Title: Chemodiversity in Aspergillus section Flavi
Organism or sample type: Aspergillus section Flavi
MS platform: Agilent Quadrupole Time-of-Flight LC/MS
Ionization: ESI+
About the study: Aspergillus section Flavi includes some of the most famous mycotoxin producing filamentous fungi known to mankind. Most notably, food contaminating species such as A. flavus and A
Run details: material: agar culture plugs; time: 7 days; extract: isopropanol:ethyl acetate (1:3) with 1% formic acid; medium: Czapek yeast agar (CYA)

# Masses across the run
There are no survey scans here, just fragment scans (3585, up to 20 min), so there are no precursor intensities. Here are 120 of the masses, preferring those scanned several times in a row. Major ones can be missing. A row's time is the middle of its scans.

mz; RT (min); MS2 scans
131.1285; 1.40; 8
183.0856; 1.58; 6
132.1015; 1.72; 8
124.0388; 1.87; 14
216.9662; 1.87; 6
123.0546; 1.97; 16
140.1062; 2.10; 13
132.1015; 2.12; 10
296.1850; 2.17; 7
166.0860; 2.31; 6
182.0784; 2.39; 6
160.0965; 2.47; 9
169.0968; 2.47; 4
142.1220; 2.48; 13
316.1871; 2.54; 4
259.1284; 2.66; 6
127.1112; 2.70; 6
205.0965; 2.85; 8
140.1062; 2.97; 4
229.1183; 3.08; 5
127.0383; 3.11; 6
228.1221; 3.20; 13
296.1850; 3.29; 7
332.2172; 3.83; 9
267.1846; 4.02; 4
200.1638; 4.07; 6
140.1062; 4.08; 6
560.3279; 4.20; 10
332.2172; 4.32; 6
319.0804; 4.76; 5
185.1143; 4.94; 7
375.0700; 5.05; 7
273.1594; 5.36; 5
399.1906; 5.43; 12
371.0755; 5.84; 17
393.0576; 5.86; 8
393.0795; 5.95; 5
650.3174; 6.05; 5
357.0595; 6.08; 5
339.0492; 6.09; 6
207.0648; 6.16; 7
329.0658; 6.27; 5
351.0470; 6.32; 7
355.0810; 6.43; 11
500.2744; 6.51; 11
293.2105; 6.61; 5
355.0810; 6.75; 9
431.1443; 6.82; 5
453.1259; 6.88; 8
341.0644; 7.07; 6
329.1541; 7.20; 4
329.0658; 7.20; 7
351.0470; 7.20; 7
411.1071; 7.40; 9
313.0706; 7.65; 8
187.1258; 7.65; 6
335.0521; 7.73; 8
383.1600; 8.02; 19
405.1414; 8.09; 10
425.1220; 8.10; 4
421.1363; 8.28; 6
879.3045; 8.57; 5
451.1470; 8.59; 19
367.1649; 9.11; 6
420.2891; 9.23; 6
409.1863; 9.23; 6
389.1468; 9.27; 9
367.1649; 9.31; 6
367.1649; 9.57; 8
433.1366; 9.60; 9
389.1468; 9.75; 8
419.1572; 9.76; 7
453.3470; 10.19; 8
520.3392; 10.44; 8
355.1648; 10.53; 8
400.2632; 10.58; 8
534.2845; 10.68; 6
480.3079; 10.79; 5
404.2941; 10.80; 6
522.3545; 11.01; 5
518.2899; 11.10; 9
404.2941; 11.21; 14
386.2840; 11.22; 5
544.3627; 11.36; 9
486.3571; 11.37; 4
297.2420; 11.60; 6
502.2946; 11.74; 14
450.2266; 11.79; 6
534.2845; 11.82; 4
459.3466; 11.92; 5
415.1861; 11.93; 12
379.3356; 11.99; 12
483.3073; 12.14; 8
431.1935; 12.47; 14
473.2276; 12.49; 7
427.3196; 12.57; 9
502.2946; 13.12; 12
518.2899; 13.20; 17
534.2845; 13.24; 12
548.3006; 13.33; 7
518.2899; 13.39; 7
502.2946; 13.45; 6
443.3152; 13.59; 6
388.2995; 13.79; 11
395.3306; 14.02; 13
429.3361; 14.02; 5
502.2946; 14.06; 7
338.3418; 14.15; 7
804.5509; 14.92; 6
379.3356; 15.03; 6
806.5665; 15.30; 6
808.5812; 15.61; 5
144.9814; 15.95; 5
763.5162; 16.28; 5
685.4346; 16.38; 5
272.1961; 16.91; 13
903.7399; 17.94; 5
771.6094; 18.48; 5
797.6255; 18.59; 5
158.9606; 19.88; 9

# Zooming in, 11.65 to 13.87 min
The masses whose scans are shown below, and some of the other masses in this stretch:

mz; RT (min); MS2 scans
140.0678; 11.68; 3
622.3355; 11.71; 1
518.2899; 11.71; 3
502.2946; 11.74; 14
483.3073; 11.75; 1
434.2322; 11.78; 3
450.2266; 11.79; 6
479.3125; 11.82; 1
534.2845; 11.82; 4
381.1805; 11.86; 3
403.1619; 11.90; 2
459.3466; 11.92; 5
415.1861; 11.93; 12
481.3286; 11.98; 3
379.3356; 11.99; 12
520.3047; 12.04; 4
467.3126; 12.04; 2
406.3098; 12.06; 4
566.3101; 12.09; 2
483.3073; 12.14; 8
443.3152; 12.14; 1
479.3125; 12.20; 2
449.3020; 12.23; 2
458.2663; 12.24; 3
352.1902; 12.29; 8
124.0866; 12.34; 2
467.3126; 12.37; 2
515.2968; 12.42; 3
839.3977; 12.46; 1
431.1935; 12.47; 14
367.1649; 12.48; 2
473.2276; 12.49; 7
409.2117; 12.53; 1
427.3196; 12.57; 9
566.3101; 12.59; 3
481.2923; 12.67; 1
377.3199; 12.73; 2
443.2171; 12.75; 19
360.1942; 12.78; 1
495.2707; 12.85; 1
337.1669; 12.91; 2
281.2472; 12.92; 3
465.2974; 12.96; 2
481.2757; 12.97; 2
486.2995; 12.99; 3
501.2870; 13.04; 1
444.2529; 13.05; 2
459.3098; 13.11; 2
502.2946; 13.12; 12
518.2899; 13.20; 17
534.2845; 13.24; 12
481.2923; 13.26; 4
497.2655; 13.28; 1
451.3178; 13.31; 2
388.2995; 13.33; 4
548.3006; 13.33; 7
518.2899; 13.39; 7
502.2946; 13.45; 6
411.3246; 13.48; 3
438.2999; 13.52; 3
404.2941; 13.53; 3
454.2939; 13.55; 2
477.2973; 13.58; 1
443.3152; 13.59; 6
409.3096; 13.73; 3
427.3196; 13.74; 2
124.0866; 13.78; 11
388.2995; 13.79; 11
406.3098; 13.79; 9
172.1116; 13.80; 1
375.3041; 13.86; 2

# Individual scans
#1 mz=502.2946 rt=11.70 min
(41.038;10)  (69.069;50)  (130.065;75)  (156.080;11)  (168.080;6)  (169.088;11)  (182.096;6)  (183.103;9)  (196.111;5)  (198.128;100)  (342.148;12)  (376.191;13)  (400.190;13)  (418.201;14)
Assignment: [M+H]+ of C32H39NO4; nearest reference C=CC(C)(C)c1cccc2[nH]c3c(c12)CC1CCC2(O)C4=CC(=O)C5OC4(CCC2(C)C31C)OC5(C)C, or a close isomer. Belongs to Naphthopyrans.
Fragment ions:
m/z 41.038 C3H5+
m/z 69.069 C5H9+
m/z 130.065 C9H8N+
m/z 156.080 C11H10N+
m/z 168.080 C12H10N+
m/z 169.088 C12H11N+•
m/z 182.096 C13H12N+
m/z 196.111 C14H14N+
m/z 198.128 C14H16N+
m/z 376.191 C24H26NO3+
m/z 418.201 C26H28NO4+

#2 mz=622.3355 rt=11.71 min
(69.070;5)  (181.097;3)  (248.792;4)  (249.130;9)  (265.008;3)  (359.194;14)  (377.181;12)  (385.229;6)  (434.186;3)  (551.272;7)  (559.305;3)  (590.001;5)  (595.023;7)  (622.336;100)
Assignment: Fragments with one fitting formula: 69.070 C5H9+. No confident formula. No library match.

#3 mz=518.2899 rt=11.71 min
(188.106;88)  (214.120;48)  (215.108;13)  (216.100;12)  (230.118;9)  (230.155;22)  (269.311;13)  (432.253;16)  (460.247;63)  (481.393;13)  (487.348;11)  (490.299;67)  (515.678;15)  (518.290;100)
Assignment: Formula candidates: C29H44NO5S+ 0.10. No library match.

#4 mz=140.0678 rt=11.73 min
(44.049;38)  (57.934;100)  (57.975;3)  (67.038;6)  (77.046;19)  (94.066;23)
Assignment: Best ion formula, uncertain: C5H11NNaO2+. This scan alone may not settle the call. Much of the strong signal is not assigned to this ion.

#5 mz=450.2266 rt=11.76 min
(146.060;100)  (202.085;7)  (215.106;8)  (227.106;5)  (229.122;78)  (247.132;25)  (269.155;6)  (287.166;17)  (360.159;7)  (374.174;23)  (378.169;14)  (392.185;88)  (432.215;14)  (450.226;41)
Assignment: Composition C27H32NO5+; not identified further. Class: Naphthopyrans.
Fragment ions:
m/z 146.060 C9H8NO+
m/z 202.085 C12H12NO2+
m/z 215.106 C14H15O2+
m/z 227.106 C15H15O2+
m/z 229.122 C15H17O2+
m/z 247.132 C15H19O3+
m/z 287.166 C21H21N+•
m/z 360.159 C23H22NO3+
m/z 374.174 C24H24NO3+
m/z 378.169 C23H24NO4+
m/z 392.185 C24H26NO4+
m/z 432.215 C27H30NO4+
m/z 450.226 C27H32NO5+ precursor

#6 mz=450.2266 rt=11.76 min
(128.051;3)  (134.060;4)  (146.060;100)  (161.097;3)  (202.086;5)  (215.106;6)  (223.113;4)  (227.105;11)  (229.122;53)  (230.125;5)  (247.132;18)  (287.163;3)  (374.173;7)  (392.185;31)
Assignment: Likely formula C27H31NO5 ([M+H]+, ion C27H32NO5+). Class: Naphthopyrans.
Fragment ions:
m/z 146.060 C9H8NO+
m/z 202.086 C12H12NO2+
m/z 215.106 C14H15O2+
m/z 227.105 C15H15O2+
m/z 229.122 C15H17O2+
m/z 247.132 C15H19O3+
m/z 374.173 C24H24NO3+
m/z 392.185 C24H26NO4+

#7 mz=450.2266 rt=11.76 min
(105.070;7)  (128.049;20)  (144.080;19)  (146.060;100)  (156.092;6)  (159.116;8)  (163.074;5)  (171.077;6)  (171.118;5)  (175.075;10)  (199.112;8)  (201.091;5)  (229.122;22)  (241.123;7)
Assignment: Best ion formula, uncertain: C27H32NO5+.
Fragment ions:
m/z 105.070 C8H9+
m/z 128.049 C9H6N+
m/z 144.080 C10H10N+
m/z 146.060 C9H8NO+
m/z 159.116 C12H15+
m/z 163.074 C10H11O2+
m/z 175.075 C11H11O2+
m/z 199.112 C14H15O+
m/z 201.091 C13H13O2+
m/z 229.122 C15H17O2+
m/z 241.123 C16H17O2+

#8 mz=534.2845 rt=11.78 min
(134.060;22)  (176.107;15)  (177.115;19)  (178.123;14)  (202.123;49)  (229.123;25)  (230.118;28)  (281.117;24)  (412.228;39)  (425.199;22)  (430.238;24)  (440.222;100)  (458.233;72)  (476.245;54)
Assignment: Likely formula C32H39NO6 ([M+H]+, ion C32H40NO6+).
Candidates for C32H39NO6 [M+H]+, with the chance of each:
C=CC(C)(C)c1ccc2c(c1)NC(=O)C1(C)C(CCC3(O)C4=CC(=O)C5OC4(CCC31C)OC5(C)C)CC2=O (in silico) 0.11
C=CC(C)(C)c1ccc2c(c1)NC(=O)C1(C)C(CCC3(O)C4=CC(=O)C(C(C)(C)O)OC4=CCC31C)CC2=O (in silico) 0.03
not listed 0.86
Fragment ions:
m/z 134.060 C8H8NO+
m/z 176.107 C11H14NO+
m/z 178.123 C11H16NO+
m/z 202.123 C13H16NO+
m/z 229.123 C15H17O2+
m/z 230.118 C14H16NO2+
m/z 281.117 C18H17O3+
m/z 412.228 C28H30NO2+
m/z 430.238 C28H32NO3+
m/z 440.222 C29H30NO3+
m/z 458.233 C29H32NO4+
m/z 476.245 C29H34NO5+

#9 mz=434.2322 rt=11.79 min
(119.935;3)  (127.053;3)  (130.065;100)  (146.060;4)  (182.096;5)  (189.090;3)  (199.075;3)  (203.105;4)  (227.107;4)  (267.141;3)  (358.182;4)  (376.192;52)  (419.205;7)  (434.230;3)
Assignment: Likely formula C27H31NO4 ([M+H]+, ion C27H32NO4+). Class: Naphthopyrans.
Candidates for C27H31NO4 [M+H]+, with the chance of each:
CC1(C)OC23CCC4(C)C(O)(CCC5Cc6c([nH]c7ccccc67)C54C)C2=CC(=O)C1O3 0.24
CC1(C)OC23CCC4(C)C(=C2CC(=O)C1O3)C(O)CC1Cc2c([nH]c3ccccc23)C14C 0.09
CC1(C)OC23CCC4(C)C(CCC5(O)Cc6c([nH]c7ccccc67)C54C)C2=CC(=O)C1O3 (in silico) 0.07
not listed 0.60
Fragment ions:
m/z 130.065 C9H8N+
m/z 182.096 C13H12N+
m/z 227.107 C15H15O2+
m/z 376.192 C24H26NO3+
m/z 434.230 C27H32NO4+ precursor

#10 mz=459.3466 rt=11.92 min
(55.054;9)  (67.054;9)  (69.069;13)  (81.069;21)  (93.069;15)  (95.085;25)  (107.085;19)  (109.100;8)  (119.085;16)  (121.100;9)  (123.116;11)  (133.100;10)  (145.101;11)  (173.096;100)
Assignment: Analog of Oleanolic acid (CC1(C)CCC2(C(=O)O)CCC3(C)C(=CCC4C5(C)CCC(O)C(C)(C)C5CCC43C)C2C1); mass difference +1.9793, +O -CH2. Ion C29H47O4+, neutral C29H46O4. The link is tentative.
Fragment ions:
m/z 55.054 C4H7+
m/z 67.054 C5H7+
m/z 69.069 C5H9+
m/z 81.069 C6H9+
m/z 93.069 C7H9+
m/z 95.085 C7H11+
m/z 107.085 C8H11+
m/z 109.100 C8H13+
m/z 119.085 C9H11+
m/z 121.100 C9H13+
m/z 123.116 C9H15+
m/z 133.100 C10H13+
m/z 145.101 C11H13+
m/z 173.096 C12H13O+

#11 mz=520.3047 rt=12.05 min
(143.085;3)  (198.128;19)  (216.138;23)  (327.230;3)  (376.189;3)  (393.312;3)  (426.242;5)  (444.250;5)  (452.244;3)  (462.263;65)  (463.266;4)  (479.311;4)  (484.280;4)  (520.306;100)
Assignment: Best ion formula, uncertain: C32H42NO5+. This scan alone may not settle the call.
Fragment ions:
m/z 143.085 C11H11+
m/z 198.128 C14H16N+
m/z 216.138 C14H18NO+
m/z 327.230 C22H31O2+
m/z 376.189 C24H26NO3+
m/z 426.242 C29H32NO2+
m/z 444.250 C29H34NO3+
m/z 452.244 C27H34NO5+
m/z 462.263 C29H36NO4+
m/z 484.280 C32H38NO3+
m/z 520.306 C32H42NO5+ precursor

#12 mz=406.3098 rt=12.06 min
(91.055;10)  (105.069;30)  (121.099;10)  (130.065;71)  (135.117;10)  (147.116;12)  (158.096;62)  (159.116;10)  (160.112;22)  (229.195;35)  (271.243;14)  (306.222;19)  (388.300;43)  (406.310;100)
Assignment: Likely formula C28H39NO ([M+H]+, ion C28H40NO+).
Fragment ions:
m/z 91.055 C7H7+
m/z 105.069 C8H9+
m/z 130.065 C9H8N+
m/z 135.117 C10H15+
m/z 147.116 C11H15+
m/z 158.096 C11H12N+
m/z 159.116 C12H15+
m/z 160.112 C11H14N+
m/z 229.195 C17H25+
m/z 271.243 C20H31+
m/z 306.222 C22H28N+
m/z 388.300 C28H38N+
m/z 406.310 C28H40NO+ precursor

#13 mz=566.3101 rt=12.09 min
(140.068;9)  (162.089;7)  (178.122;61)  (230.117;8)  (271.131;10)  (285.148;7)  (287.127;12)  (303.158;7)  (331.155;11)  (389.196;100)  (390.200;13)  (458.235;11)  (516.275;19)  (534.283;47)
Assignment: Neutral losses: CH4O to 534.283. Formula candidates: C28H49NNaO7S+ 0.15. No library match.

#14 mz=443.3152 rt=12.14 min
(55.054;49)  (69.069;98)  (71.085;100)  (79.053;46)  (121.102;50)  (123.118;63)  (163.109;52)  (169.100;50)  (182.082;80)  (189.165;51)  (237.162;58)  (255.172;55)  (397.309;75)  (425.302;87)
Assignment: Neutral losses: H2O to 425.302, CH2O2 to 397.309. Fragments with one fitting formula: 169.100 C13H13+, 121.102 C9H13+, 71.085 C5H11+, 69.069 C5H9+, 55.054 C4H7+. No confident formula. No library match.

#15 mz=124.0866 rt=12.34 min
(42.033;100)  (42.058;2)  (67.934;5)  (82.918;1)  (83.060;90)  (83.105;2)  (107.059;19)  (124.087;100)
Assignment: Composition C6H10N3+; not identified further.
Fragment ions:
m/z 42.033 C2H4N+
m/z 83.060 C4H7N2+
m/z 107.059 C6H7N2+
m/z 124.087 C6H10N3+ precursor

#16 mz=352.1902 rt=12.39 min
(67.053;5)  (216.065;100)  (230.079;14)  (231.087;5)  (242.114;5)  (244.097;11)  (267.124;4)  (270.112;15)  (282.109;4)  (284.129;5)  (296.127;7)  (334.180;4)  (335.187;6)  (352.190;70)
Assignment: Composition C22H26NO3+; not identified further.
Fragment ions:
m/z 216.065 C12H10NO3+
m/z 244.097 C14H14NO3+
m/z 270.112 C16H16NO3+
m/z 284.129 C17H18NO3+
m/z 296.127 C18H18NO3+
m/z 352.190 C22H26NO3+ precursor

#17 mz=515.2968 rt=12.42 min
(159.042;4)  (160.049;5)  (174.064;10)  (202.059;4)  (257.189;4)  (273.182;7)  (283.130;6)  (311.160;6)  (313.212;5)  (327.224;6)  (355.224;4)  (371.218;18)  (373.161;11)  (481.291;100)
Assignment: Formula candidates: C28H44NaO7+ 0.14. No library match.

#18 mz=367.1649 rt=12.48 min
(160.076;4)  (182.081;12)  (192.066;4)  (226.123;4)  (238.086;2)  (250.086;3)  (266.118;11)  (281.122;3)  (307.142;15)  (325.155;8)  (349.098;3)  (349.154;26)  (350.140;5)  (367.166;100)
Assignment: Likely formula C21H22N2O4 ([M+H]+, ion C21H23N2O4+). Class: Isoindoles and derivatives.
Candidates for C21H22N2O4 [M+H]+, with the chance of each:
Speradine a, CC(=O)C1=C(O)C2C3C4C(=O)N(C)c5cccc(c54)CC3C(C)(C)N2C1=O 0.22
not listed 0.78
Fragment ions:
m/z 160.076 C10H10NO+
m/z 182.081 C9H12NO3+
m/z 192.066 C10H10NO3+
m/z 226.123 C15H16NO+
m/z 238.086 C15H12NO2+
m/z 250.086 C16H12NO2+
m/z 266.118 C17H16NO2+
m/z 307.142 C19H19N2O2+
m/z 325.155 C19H21N2O3+
m/z 349.154 C21H21N2O3+
m/z 350.140 C21H20NO4+
m/z 367.166 C21H23N2O4+ precursor

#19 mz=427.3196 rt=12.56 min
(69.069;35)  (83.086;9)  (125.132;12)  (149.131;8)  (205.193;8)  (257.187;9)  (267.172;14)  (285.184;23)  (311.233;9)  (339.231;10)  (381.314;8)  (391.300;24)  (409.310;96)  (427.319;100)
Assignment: Composition C28H43O3+; not identified further. Class: Steroids and steroid derivatives.
Fragment ions:
m/z 69.069 C5H9+
m/z 83.086 C6H11+
m/z 125.132 C9H17+
m/z 205.193 C15H25+
m/z 267.172 C19H23O+
m/z 285.184 C19H25O2+
m/z 339.231 C23H31O2+
m/z 381.314 C27H41O+
m/z 391.300 C28H39O+
m/z 409.310 C28H41O2+
m/z 427.319 C28H43O3+ precursor

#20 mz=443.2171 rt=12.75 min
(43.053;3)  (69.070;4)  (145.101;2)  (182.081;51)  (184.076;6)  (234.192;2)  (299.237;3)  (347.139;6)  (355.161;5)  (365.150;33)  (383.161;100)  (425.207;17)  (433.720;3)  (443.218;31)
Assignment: Composition C24H31N2O6+; not identified further.
Fragment ions:
m/z 182.081 C9H12NO3+
m/z 184.076 C12H10NO+
m/z 347.139 C21H19N2O3+
m/z 365.150 C21H21N2O4+
m/z 383.161 C21H23N2O5+
m/z 425.207 C24H29N2O5+
m/z 443.218 C24H31N2O6+ precursor

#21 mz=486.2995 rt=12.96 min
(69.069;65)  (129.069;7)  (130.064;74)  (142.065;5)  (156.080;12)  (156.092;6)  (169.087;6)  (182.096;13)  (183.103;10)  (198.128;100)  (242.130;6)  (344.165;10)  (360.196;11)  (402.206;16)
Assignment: Best ion formula, uncertain: C32H40NO3+.
Fragment ions:
m/z 69.069 C5H9+
m/z 129.069 C10H9+
m/z 130.064 C9H8N+
m/z 142.065 C10H8N+
m/z 156.080 C11H10N+
m/z 182.096 C13H12N+
m/z 198.128 C14H16N+
m/z 344.165 C23H22NO2+
m/z 360.196 C24H26NO2+
m/z 402.206 C26H28NO3+

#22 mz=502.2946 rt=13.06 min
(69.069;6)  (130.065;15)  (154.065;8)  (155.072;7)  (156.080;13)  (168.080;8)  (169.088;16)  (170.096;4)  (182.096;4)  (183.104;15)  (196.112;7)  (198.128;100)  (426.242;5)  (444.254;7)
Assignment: Likely formula C32H39NO4 ([M+H]+, ion C32H40NO4+). Class: Naphthopyrans.
Fragment ions:
m/z 69.069 C5H9+
m/z 130.065 C9H8N+
m/z 154.065 C11H8N+
m/z 156.080 C11H10N+
m/z 168.080 C12H10N+
m/z 169.088 C12H11N+•
m/z 170.096 C12H12N+
m/z 183.104 C13H13N+•
m/z 196.112 C14H14N+
m/z 198.128 C14H16N+
m/z 426.242 C29H32NO2+
m/z 444.254 C29H34NO3+

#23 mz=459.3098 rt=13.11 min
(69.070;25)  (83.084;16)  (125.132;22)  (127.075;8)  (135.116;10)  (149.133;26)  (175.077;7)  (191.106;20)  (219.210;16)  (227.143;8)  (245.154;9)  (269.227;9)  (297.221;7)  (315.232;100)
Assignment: Likely formula C28H42O5 ([M+H]+, ion C28H43O5+). Class: Prenol lipids.
Candidates for C28H42O5 [M+H]+, with the chance of each:
Chaxine B, CC(C)C(C)C=CC(C)C1CCC2C(=CC(=O)OC3(C)CCC(O)CC3=O)C(=O)CCC21C 0.41
CC(C)C(C)C=CC(C)C1CCC2C(=CC(=O)OC3CCC(C)(O)C(=O)C3)C(=O)CCC21C 0.16
not listed 0.43
Fragment ions:
m/z 69.070 C5H9+
m/z 83.084 C6H11+
m/z 125.132 C9H17+
m/z 127.075 C7H11O2+
m/z 135.116 C10H15+
m/z 149.133 C11H17+
m/z 191.106 C12H15O2+
m/z 219.210 C16H27+
m/z 227.143 C16H19O+
m/z 245.154 C16H21O2+
m/z 269.227 C20H29+
m/z 297.221 C21H29O+
m/z 315.232 C21H31O2+

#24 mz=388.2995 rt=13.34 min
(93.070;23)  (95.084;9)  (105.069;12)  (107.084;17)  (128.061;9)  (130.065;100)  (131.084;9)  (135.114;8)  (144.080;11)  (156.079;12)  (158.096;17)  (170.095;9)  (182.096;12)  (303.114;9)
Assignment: Best ion formula, uncertain: C28H38N+.
Fragment ions:
m/z 93.070 C7H9+
m/z 95.084 C7H11+
m/z 105.069 C8H9+
m/z 130.065 C9H8N+
m/z 131.084 C10H11+
m/z 144.080 C10H10N+
m/z 158.096 C11H12N+
m/z 170.095 C12H12N+
m/z 182.096 C13H12N+

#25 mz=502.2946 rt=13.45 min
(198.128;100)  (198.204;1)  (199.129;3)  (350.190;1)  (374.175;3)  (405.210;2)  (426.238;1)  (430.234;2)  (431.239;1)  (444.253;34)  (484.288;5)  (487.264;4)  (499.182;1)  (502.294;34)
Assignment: Likely formula C32H39NO4 ([M+H]+, ion C32H40NO4+). Class: Naphthopyrans.
Candidates for C32H39NO4 [M+H]+, with the chance of each:
C=CC(C)(C)c1cccc2[nH]c3c(c12)CC1CCC2(O)C4=CC(=O)C5OC4(CCC2(C)C31C)OC5(C)C 0.28
beta-Aflatrem, C=CC(C)(C)c1ccc2[nH]c3c(c2c1)CC1CCC2(O)C4=CC(=O)C5OC4(CCC2(C)C31C)OC5(C)C 0.18
Paspalitrem A, CC(C)=CCc1ccc2[nH]c3c(c2c1)CC1CCC2(O)C4=CC(=O)C5OC4(CCC2(C)C31C)OC5(C)C 0.13
not listed 0.41
Fragment ions:
m/z 198.128 C14H16N+
m/z 444.253 C29H34NO3+
m/z 502.294 C32H40NO4+ precursor

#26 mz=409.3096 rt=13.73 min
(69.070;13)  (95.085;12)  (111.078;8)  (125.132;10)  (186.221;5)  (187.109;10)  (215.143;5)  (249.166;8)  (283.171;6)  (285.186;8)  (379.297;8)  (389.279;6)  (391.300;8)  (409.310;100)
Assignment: Best ion formula, uncertain: C28H41O2+.
Candidates, with the chance of each:
5,8-Epidioxyergosta-6,9(11),22-trien-3-ol, CC(C)C(C)C=CC(C)C1CCC2C34C=CC5(CC(O)CCC5(C)C3=CCC12C)OO4 as [M+H-H2O]+ 0.08
3-hydroxyl-(22E, 24R)-ergosta-5,8,14,22-tetraen-7-one, CC(C)C(C)C=CC(C)C1CC=C2C3=C(CCC21C)C1(C)CCC(O)CC1=CC3=O as [M+H]+ 0.06
3beta,14beta-dihydroxyergosta-5,8,22-trien-7-one, CC(C)C(C)C=CC(C)C1CCC2(O)C3=C(CCC12C)C1(C)CCC(O)CC1=CC3=O as [M+H-H2O]+ 0.04
not listed 0.82
Fragment ions:
m/z 69.070 C5H9+
m/z 95.085 C7H11+
m/z 125.132 C9H17+
m/z 215.143 C15H19O+
m/z 379.297 C27H39O+
m/z 391.300 C28H39O+
m/z 409.310 C28H41O2+ precursor

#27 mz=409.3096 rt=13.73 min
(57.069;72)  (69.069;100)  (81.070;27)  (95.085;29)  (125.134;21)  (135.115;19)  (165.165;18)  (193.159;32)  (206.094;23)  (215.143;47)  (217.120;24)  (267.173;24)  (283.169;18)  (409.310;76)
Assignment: Best ion formula, uncertain: C28H41O2+.
Fragment ions:
m/z 57.069 C4H9+
m/z 69.069 C5H9+
m/z 81.070 C6H9+
m/z 95.085 C7H11+
m/z 193.159 C13H21O+
m/z 215.143 C15H19O+
m/z 267.173 C19H23O+
m/z 283.169 C19H23O2+
m/z 409.310 C28H41O2+ precursor

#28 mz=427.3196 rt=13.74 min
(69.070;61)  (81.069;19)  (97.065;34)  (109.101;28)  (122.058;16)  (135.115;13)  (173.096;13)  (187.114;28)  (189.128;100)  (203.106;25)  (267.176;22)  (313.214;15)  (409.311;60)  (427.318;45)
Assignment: Best ion formula, uncertain: C28H43O3+.
Fragment ions:
m/z 69.070 C5H9+
m/z 81.069 C6H9+
m/z 97.065 C6H9O+
m/z 109.101 C8H13+
m/z 173.096 C12H13O+
m/z 189.128 C13H17O+
m/z 203.106 C13H15O2+
m/z 313.214 C21H29O2+
m/z 409.311 C28H41O2+
m/z 427.318 C28H43O3+ precursor

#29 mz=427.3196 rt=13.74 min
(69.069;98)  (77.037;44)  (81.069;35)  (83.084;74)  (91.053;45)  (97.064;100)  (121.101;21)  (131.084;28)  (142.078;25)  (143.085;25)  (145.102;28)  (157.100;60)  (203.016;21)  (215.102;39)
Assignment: Likely formula C28H42O3 ([M+H]+, ion C28H43O3+). Class: Steroids and steroid derivatives.
Fragment ions:
m/z 69.069 C5H9+
m/z 81.069 C6H9+
m/z 83.084 C6H11+
m/z 97.064 C6H9O+
m/z 121.101 C9H13+
m/z 131.084 C10H11+
m/z 142.078 C11H10+•
m/z 143.085 C11H11+
m/z 145.102 C11H13+
m/z 157.100 C12H13+

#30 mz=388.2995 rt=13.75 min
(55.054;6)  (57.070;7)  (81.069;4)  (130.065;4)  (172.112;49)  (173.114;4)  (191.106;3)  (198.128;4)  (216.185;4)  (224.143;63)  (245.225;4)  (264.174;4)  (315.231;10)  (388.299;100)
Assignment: Composition C28H38N+; not identified further. This scan alone may not settle the call.
Fragment ions:
m/z 55.054 C4H7+
m/z 57.070 C4H9+
m/z 81.069 C6H9+
m/z 130.065 C9H8N+
m/z 172.112 C12H14N+
m/z 198.128 C14H16N+
m/z 224.143 C16H18N+
m/z 245.225 C18H29+
m/z 264.174 C19H22N+
m/z 388.299 C28H38N+ precursor

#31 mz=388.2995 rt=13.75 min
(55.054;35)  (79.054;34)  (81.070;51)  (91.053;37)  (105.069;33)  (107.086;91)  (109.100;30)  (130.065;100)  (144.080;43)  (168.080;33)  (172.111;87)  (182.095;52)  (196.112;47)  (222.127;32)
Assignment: Best ion formula, uncertain: C28H38N+. This scan alone may not settle the call.
Fragment ions:
m/z 55.054 C4H7+
m/z 79.054 C6H7+
m/z 81.070 C6H9+
m/z 105.069 C8H9+
m/z 107.086 C8H11+
m/z 109.100 C8H13+
m/z 130.065 C9H8N+
m/z 144.080 C10H10N+
m/z 168.080 C12H10N+
m/z 172.111 C12H14N+
m/z 182.095 C13H12N+
m/z 196.112 C14H14N+
m/z 222.127 C16H16N+

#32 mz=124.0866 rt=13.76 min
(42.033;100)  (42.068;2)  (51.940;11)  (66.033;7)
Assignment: Likely formula C6H9N3 ([M+H]+, ion C6H10N3+).
Candidates for C6H9N3 [M+H]+, with the chance of each:
2-amino-4,6-dimethylpyrimidine, Cc1cc(C)nc(N)n1 0.34
2,5-dimethylpyrimidin-4-amine, Cc1ncc(C)c(N)n1 0.08
benzene-1,3,5-triamine, Nc1cc(N)cc(N)c1 0.05
not listed 0.53
Fragment ions:
m/z 42.033 C2H4N+
m/z 66.033 C4H4N+

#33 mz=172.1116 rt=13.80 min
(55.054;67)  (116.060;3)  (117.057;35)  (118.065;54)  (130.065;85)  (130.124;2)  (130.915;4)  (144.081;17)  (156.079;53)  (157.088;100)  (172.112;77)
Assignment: Composition C12H14N+; not identified further. Class: Indoles and derivatives.
Fragment ions:
m/z 55.054 C4H7+
m/z 117.057 C8H7N+•
m/z 118.065 C8H8N+
m/z 130.065 C9H8N+
m/z 144.081 C10H10N+
m/z 156.079 C11H10N+
m/z 157.088 C11H11N+•
m/z 172.112 C12H14N+ precursor

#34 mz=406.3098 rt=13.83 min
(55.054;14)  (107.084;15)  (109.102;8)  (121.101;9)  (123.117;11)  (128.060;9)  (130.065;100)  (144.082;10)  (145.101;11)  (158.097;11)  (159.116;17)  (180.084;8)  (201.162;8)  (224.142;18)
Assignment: Best ion formula, uncertain: C28H40NO+.
Candidates, with the chance of each:
Nominine, C=C1CCC2(C)C(C)CCC(O)C2(CCC=C(C)C)C1Cc1c[nH]c2ccccc12 as [M+H]+ 0.15
CC(C)=CCCC1(C)C2=C(CCC1O)C(C)(Cc1c[nH]c3ccccc13)C(C)CC2 as [M+H]+ 0.05
CC(C)=CCCC(C)(O)C(O)CCC(C)=CCCC(C)=CCc1c[nH]c2ccccc12 as [M+H-H2O]+ 0.04
not listed 0.76
Fragment ions:
m/z 55.054 C4H7+
m/z 107.084 C8H11+
m/z 109.102 C8H13+
m/z 121.101 C9H13+
m/z 123.117 C9H15+
m/z 130.065 C9H8N+
m/z 145.101 C11H13+
m/z 158.097 C11H12N+
m/z 159.116 C12H15+
m/z 224.142 C16H18N+

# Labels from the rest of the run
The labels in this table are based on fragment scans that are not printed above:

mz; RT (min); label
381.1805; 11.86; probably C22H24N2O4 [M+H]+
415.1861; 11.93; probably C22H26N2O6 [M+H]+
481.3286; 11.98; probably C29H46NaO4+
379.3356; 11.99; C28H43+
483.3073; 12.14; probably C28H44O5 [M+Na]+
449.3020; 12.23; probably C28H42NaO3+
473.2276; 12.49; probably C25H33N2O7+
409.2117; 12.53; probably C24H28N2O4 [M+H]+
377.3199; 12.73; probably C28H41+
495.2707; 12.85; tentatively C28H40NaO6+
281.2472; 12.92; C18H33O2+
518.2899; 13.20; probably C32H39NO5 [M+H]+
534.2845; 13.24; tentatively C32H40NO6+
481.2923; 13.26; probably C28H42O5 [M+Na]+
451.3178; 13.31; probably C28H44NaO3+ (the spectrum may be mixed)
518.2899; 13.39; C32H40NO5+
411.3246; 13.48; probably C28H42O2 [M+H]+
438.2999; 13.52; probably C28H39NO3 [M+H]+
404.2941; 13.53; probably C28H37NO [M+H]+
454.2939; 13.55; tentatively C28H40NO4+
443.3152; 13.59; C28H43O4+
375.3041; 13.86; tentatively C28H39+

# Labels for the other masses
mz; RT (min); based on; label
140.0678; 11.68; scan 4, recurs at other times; tentatively C5H11NNaO2+ (the spectrum may be mixed) (perhaps background, or a peak's tail)
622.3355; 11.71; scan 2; unassigned
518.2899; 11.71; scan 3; unassigned
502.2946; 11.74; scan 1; tentatively C=CC(C)(C)c1cccc2[nH]c3c(c12)CC1CCC2(O)C4=CC(=O)C5OC4(CCC2(C)C31C)OC5(C)C or an isomer, C32H39NO4 [M+H]+
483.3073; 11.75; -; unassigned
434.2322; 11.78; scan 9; probably C27H31NO4 [M+H]+
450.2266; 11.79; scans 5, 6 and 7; probably C27H31NO5 [M+H]+
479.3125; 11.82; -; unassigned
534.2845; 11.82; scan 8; probably C32H39NO6 [M+H]+
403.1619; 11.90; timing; probably [M+Na]+ of the molecule that gives 381.1805 (C22H24N2O4)
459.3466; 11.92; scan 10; C29H47O4+
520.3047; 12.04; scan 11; tentatively C32H42NO5+
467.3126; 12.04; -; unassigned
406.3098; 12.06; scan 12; probably C28H39NO [M+H]+
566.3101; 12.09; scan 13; unassigned
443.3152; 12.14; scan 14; unassigned
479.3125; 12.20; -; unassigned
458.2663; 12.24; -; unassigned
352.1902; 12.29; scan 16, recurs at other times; C22H26NO3+ (perhaps background, or a peak's tail)
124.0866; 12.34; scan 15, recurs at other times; C6H10N3+ (perhaps background, or a peak's tail)
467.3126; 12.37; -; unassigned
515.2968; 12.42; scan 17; unassigned
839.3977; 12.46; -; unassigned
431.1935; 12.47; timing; probably [M+Na]+ of the molecule that gives 409.2117 (C24H28N2O4)
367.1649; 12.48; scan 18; probably C21H22N2O4 [M+H]+
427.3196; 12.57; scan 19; C28H43O3+
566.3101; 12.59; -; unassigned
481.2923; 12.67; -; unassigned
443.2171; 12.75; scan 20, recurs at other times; C24H31N2O6+ (perhaps background, or a peak's tail)
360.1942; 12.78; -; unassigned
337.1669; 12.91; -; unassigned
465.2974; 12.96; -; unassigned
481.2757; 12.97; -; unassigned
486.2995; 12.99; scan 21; tentatively C32H40NO3+
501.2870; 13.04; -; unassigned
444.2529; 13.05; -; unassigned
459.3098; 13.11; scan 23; probably C28H42O5 [M+H]+
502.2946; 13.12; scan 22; probably C32H39NO4 [M+H]+
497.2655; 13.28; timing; probably [M+K]+ of the molecule that gives 481.2923 (C28H42O5)
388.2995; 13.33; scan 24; tentatively C28H38N+
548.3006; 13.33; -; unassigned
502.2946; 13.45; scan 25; probably C32H39NO4 [M+H]+
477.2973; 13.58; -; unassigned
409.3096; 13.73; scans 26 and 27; tentatively C28H41O2+
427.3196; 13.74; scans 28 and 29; probably C28H42O3 [M+H]+
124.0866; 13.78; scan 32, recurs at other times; probably C6H9N3 [M+H]+ (perhaps background, or a peak's tail)
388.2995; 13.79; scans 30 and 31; probably C28H38N+
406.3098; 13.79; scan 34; tentatively C28H40NO+
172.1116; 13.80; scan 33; C12H14N+

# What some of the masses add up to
- At 11.86 min, 2 masses probably come from one molecule, C22H24N2O4: 381.1805 [M+H]+ and 403.1619 [M+Na]+.
- At 12.53 min, 2 masses probably come from one molecule, C24H28N2O4: 409.2117 [M+H]+ and 431.1935 [M+Na]+.
- At 13.26 min, 2 masses probably come from one molecule, C28H42O5: 481.2923 [M+Na]+ and 497.2655 [M+K]+.